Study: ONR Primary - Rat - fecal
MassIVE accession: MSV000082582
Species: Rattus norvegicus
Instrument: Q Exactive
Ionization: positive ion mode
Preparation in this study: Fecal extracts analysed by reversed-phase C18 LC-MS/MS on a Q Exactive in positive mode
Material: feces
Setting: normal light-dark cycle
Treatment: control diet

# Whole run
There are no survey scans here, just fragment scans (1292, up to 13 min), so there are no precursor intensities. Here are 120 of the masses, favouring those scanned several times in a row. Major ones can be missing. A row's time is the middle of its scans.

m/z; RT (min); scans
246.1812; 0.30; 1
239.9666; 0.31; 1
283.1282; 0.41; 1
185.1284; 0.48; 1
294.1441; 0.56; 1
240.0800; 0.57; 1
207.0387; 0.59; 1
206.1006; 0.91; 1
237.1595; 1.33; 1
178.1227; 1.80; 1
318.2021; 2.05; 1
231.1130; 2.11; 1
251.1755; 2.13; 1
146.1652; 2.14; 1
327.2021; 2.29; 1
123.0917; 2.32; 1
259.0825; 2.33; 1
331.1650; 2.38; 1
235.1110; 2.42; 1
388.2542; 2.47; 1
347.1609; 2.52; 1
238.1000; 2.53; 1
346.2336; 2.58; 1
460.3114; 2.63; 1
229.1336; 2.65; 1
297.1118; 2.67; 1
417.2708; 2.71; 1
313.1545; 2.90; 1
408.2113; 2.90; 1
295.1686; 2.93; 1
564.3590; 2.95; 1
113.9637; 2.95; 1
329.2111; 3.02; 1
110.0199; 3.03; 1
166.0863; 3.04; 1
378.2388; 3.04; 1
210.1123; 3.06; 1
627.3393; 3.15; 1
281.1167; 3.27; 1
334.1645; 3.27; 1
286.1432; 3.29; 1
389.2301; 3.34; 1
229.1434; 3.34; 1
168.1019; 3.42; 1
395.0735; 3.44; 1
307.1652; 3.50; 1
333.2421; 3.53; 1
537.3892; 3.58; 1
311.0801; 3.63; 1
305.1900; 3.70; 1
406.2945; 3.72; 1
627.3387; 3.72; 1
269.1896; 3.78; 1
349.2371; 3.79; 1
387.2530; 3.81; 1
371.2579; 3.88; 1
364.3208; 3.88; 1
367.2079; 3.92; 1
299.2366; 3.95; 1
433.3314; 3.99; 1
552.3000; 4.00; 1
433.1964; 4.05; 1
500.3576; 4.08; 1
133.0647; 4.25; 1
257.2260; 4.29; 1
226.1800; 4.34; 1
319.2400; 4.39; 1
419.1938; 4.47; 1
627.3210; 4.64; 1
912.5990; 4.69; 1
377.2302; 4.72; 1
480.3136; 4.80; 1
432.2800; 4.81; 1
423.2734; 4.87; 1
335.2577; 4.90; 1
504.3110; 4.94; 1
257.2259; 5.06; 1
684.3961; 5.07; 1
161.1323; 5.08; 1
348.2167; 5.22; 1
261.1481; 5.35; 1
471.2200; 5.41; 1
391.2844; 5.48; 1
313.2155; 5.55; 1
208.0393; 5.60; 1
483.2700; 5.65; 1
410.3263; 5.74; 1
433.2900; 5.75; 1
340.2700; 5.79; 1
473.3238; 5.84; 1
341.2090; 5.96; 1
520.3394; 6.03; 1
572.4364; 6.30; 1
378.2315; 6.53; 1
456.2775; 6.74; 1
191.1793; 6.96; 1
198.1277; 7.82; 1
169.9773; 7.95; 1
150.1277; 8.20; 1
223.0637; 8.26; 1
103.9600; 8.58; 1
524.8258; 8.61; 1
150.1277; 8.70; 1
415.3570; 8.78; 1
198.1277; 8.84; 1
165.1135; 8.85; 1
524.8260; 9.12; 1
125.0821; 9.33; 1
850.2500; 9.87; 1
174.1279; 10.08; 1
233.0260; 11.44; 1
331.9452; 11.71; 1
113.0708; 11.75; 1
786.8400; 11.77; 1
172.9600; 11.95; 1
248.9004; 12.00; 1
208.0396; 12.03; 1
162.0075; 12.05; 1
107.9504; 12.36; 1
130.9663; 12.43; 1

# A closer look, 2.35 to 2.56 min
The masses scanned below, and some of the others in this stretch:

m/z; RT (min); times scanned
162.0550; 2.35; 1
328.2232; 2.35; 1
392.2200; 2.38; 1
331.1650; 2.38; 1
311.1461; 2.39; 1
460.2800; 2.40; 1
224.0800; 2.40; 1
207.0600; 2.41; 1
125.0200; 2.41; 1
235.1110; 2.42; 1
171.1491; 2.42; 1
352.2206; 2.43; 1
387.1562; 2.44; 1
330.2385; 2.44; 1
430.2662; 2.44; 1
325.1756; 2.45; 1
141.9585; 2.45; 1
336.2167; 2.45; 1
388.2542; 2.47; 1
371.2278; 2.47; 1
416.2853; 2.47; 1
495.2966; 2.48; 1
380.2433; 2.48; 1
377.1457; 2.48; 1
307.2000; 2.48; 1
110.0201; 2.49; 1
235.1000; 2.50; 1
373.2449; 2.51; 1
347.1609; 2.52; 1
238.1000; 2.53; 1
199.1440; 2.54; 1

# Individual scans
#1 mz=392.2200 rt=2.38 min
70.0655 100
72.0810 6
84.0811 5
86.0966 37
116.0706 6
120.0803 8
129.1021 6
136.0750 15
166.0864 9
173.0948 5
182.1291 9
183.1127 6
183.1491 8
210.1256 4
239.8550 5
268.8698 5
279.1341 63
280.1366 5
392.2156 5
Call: [M+H]+ of C20H29N3O5; a weak lead is Ile-Pro-Tyr, CCC(C)C(N)C(=O)N1CCCC1C(=O)NC(Cc1ccc(O)cc1)C(=O)O or something close to it. Likely class: Carboxylic acids and derivatives.
Chance of each structure for C20H29N3O5 [M+H]+:
  Ile-Pro-Tyr, CCC(C)C(N)C(=O)N1CCCC1C(=O)NC(Cc1ccc(O)cc1)C(=O)O, p=0.29
  Leu-Pro-Tyr, CC(C)CC(N)C(=O)N1CCCC1C(=O)NC(Cc1ccc(O)cc1)C(=O)O, p=0.15
  none of these, p=0.56
Peak assignments:
  392.2156 = precursor
  279.1341 = C14H19N2O4+
  183.1491 = C10H19N2O+
  183.1127 = C9H15N2O2+
  182.1291 = C9H16N3O+
  166.0864 = C9H12NO2+
  136.0750 = C8H10NO+
  129.1021 = C6H13N2O+
  120.0803 = C8H10N+
  116.0706 = C5H10NO2+
  86.0966 = C5H12N+
  84.0811 = C5H10N+
  72.0810 = C4H10N+
  70.0655 = C4H8N+

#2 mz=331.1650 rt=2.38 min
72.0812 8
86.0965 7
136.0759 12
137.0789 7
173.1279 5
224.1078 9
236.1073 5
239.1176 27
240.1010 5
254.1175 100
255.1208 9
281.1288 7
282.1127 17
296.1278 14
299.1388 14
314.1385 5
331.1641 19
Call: C18H23N2O4+; most likely C18H22N2O4 as [M+H]+. No structure assigned.
Peak assignments:
  331.1641 = precursor
  314.1385 = C18H20NO4+
  299.1388 = C17H19N2O3+
  296.1278 = C18H18NO3+
  282.1127 = C17H16NO3+
  281.1288 = C17H17N2O2+
  254.1175 = C16H16NO2+
  239.1176 = C15H15N2O+
  236.1073 = C16H14NO+
  224.1078 = C15H14NO+
  173.1279 = C8H17N2O2+
  136.0759 = C8H10NO+
  86.0965 = C5H12N+
  72.0812 = C4H10N+

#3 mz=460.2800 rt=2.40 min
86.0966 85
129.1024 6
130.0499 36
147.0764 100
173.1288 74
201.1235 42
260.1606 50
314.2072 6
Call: Candidate ion formulas, none certain: C25H38N3O5+, score 0.59. The first would be C25H37N3O5 as [M+H]+. Under C25H38N3O5+: assigned ions: 314.2072 C15H28N3O4+, 260.1606 C11H22N3O4+, 201.1235 C9H17N2O3+, 173.1288 C8H17N2O2+, 147.0764 C5H11N2O3+, 130.0499 C5H8NO3+, 129.1024 C6H13N2O+, 86.0966 C5H12N+. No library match.

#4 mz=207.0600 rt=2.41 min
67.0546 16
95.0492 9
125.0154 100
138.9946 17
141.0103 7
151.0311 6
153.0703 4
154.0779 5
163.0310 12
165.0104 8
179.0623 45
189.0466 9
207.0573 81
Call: Low-mass fragments fit 95.0492 C6H7O+, 67.0546 C5H7+. No confident formula. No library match.

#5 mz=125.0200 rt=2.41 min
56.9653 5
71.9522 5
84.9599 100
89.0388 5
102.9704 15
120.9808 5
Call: Likely inorganic or metal-containing ion.

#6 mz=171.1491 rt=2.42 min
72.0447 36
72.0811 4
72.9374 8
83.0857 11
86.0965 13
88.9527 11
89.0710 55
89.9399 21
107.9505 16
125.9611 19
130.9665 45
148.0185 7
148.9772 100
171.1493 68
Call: Tentative composition C9H19N2O+. Some main peaks are unassigned, so the spectrum may be mixed.

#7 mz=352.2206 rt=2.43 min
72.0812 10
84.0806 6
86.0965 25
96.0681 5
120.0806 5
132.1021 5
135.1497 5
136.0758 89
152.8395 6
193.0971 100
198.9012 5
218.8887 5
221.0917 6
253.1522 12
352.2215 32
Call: [M+Na]+ of C16H31N3O4; a weak lead is Val-Val-Ile, CCC(C)C(NC(=O)C(NC(=O)C(N)C(C)C)C(C)C)C(=O)O or something close to it. This ion alone may not settle the call.
Peak assignments:
  352.2215 = precursor
  253.1522 = C11H22N2NaO3+
  193.0971 = C10H13N2O2+
  136.0758 = C8H10NO+
  132.1021 = C6H14NO2+
  120.0806 = C8H10N+
  86.0965 = C5H12N+
  84.0806 = C5H10N+
  72.0812 = C4H10N+

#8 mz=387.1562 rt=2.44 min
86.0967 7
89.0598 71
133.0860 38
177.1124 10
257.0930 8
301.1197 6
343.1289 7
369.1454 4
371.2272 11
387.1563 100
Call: Low-mass fragments fit 133.0860 C6H13O3+, 89.0598 C4H9O2+, 86.0967 C5H12N+. Often a marker: 133.0860 (polyethylene glycol unit), 89.0598 (polyethylene glycol unit); isomers are possible. Candidate ion formulas, none certain: C20H23N2O6+, score 0.20. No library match.

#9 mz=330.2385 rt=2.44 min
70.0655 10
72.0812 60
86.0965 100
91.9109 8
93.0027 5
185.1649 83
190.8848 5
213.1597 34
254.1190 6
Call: Elutes with scan 7, and the two masses fit one molecule, C16H31N3O4, as [M+Na]+ there and [M+H]+ here. That would make the ion C16H32N3O4+.
Chance of each structure for C16H31N3O4 [M+H]+:
  Leu-Val-Val, CC(C)CC(N)C(=O)NC(C(=O)NC(C(=O)O)C(C)C)C(C)C, p=0.11
  Ile-Val-Val, CCC(C)C(N)C(=O)NC(C(=O)NC(C(=O)O)C(C)C)C(C)C, p=0.05
  Val-Ile-Val, CCC(C)C(NC(=O)C(N)C(C)C)C(=O)NC(C(=O)O)C(C)C, p=0.05
  Val-Leu-Val, CC(C)CC(NC(=O)C(N)C(C)C)C(=O)NC(C(=O)O)C(C)C, p=0.03
  none of these, p=0.76
Peak assignments:
  213.1597 = C11H21N2O2+
  185.1649 = C10H21N2O+
  86.0965 = C5H12N+
  72.0812 = C4H10N+
  70.0655 = C4H8N+

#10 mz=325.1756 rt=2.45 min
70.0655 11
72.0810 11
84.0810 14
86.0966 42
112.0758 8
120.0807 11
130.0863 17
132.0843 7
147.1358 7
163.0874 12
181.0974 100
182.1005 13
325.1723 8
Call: Tentative composition C16H25N2O5+. This scan alone may not settle the call.
Peak assignments:
  325.1723 = precursor
  181.0974 = C9H13N2O2+
  163.0874 = C9H11N2O+
  130.0863 = C6H12NO2+
  120.0807 = C8H10N+
  112.0758 = C6H10NO+
  86.0966 = C5H12N+
  84.0810 = C5H10N+
  72.0810 = C4H10N+
  70.0655 = C4H8N+

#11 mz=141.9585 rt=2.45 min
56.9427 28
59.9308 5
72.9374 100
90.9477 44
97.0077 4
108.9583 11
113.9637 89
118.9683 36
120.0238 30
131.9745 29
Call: Likely inorganic or metal-containing ion.

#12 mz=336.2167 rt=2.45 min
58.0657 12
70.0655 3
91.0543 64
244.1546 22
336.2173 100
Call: Tentative composition C19H30NO4+.
Peak assignments:
  336.2173 = precursor
  244.1546 = C12H22NO4+
  91.0543 = C7H7+
  70.0655 = C4H8N+
  58.0657 = C3H8N+

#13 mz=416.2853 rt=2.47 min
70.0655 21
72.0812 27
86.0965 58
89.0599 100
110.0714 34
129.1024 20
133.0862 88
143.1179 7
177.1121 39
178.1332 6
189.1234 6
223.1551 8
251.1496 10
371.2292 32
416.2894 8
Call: Tentative composition C18H42NO9+. Likely class: Organooxygen compounds. This scan alone may not settle the call.
Peak assignments:
  416.2894 = precursor
  371.2292 = C16H35O9+
  223.1551 = C10H23O5+
  177.1121 = C8H17O4+
  133.0862 = C6H13O3+
  89.0599 = C4H9O2+

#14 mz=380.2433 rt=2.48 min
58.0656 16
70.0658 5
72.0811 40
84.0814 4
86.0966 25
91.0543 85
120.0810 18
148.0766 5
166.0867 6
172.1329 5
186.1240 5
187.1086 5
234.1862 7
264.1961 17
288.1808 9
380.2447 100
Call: Tentative composition C21H34NO5+. This scan alone may not settle the call.
Peak assignments:
  380.2447 = precursor
  288.1808 = C14H26NO5+
  264.1961 = C16H26NO2+
  234.1862 = C15H24NO+
  172.1329 = C9H18NO2+
  166.0867 = C9H12NO2+
  148.0766 = C9H10NO+
  120.0810 = C8H10N+
  91.0543 = C7H7+
  86.0966 = C5H12N+
  84.0814 = C5H10N+
  72.0811 = C4H10N+
  70.0658 = C4H8N+
  58.0656 = C3H8N+

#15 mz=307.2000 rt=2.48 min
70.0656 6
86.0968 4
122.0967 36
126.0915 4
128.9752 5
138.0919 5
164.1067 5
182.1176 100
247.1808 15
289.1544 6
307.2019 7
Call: Tentative composition C17H27N2O3+.
Peak assignments:
  307.2019 = precursor
  247.1808 = C15H23N2O+
  182.1176 = C10H16NO2+
  164.1067 = C10H14NO+
  138.0919 = C8H12NO+
  126.0915 = C7H12NO+
  122.0967 = C8H12N+
  86.0968 = C5H12N+
  70.0656 = C4H8N+

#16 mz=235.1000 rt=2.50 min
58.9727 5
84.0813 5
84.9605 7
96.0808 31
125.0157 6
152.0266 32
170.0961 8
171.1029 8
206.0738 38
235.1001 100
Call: Low-mass fragments fit 170.0961 C12H12N+, 96.0808 C6H10N+. Candidate ion formulas, none certain: C13H16ClN2+, score 0.50. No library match.

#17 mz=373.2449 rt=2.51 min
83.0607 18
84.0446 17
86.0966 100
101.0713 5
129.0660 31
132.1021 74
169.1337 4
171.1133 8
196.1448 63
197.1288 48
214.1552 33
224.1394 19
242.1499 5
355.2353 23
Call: C17H33N4O5+; most likely C17H32N4O5 as [M+H]+. No structure assigned.
Chance of each structure for C17H32N4O5 [M+H]+:
  Gln-Ile-Leu, CCC(C)C(NC(=O)C(N)CCC(N)=O)C(=O)NC(CC(C)C)C(=O)O, p=0.08
  Gln-Leu-Ile, CCC(C)C(NC(=O)C(CC(C)C)NC(=O)C(N)CCC(N)=O)C(=O)O, p=0.05
  Gln-Leu-Leu, CC(C)CC(NC(=O)C(CC(C)C)NC(=O)C(N)CCC(N)=O)C(=O)O, p=0.05
  none of these, p=0.82
Peak assignments:
  355.2353 = C17H31N4O4+
  242.1499 = C11H20N3O3+
  224.1394 = C11H18N3O2+
  214.1552 = C10H20N3O2+
  197.1288 = C10H17N2O2+
  196.1448 = C10H18N3O+
  171.1133 = C8H15N2O2+
  169.1337 = C9H17N2O+
  132.1021 = C6H14NO2+
  129.0660 = C5H9N2O2+
  101.0713 = C4H9N2O+
  86.0966 = C5H12N+
  84.0446 = C4H6NO+
  83.0607 = C4H7N2+

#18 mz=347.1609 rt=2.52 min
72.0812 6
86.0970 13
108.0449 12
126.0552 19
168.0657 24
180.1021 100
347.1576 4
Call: Low-mass fragments fit 168.0657 C8H10NO3+, 126.0552 C6H8NO2+, 108.0449 C6H6NO+, 86.0970 C5H12N+, 72.0812 C4H10N+. Candidate ion formulas, none certain: C18H23N2O5+, score 0.24. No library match.

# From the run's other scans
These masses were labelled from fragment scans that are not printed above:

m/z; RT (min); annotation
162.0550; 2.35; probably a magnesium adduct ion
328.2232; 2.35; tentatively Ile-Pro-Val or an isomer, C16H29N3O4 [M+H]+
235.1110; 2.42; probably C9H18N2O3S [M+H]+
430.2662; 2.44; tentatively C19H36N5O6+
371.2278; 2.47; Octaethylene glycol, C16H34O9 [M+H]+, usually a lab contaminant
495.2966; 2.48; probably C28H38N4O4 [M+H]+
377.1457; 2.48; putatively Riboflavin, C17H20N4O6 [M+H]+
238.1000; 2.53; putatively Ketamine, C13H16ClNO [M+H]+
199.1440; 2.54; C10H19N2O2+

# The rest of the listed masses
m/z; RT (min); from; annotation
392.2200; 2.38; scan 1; tentatively Ile-Pro-Tyr or an isomer, C20H29N3O5 [M+H]+
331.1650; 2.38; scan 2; probably C18H22N2O4 [M+H]+
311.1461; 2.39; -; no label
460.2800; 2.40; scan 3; no label
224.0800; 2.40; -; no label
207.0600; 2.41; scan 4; no label
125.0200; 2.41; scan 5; probably an inorganic or metal-containing ion
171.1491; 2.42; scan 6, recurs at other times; tentatively C9H19N2O+ (the spectrum may be mixed) (perhaps background, or a peak's tail)
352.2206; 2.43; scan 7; tentatively Val-Val-Ile or an isomer, C16H31N3O4 [M+Na]+
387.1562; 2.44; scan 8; no label
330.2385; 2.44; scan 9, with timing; probably [M+H]+ of the molecule that gives 352.2206 (tentatively Val-Val-Ile or an isomer)
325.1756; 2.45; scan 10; tentatively C16H25N2O5+
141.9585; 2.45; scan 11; probably an inorganic or metal-containing ion
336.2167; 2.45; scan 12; tentatively C19H30NO4+
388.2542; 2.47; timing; probably [M+NH4]+ of the molecule that gives 371.2278 (Octaethylene glycol), usually a lab contaminant
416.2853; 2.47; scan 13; tentatively C18H42NO9+
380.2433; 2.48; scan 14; tentatively C21H34NO5+
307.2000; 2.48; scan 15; tentatively C17H27N2O3+
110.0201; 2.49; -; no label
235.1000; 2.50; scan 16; no label
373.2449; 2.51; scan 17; probably C17H32N4O5 [M+H]+
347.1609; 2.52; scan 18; no label

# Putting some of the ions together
- At 2.43 min, 2 masses probably come from one molecule, tentatively Val-Val-Ile or an isomer (C16H31N3O4): 352.2206 [M+Na]+ and 330.2385 [M+H]+.
- At 2.47 min, 2 masses probably come from one molecule, Octaethylene glycol (C16H34O9), usually a lab contaminant: 371.2278 [M+H]+ and 388.2542 [M+NH4]+.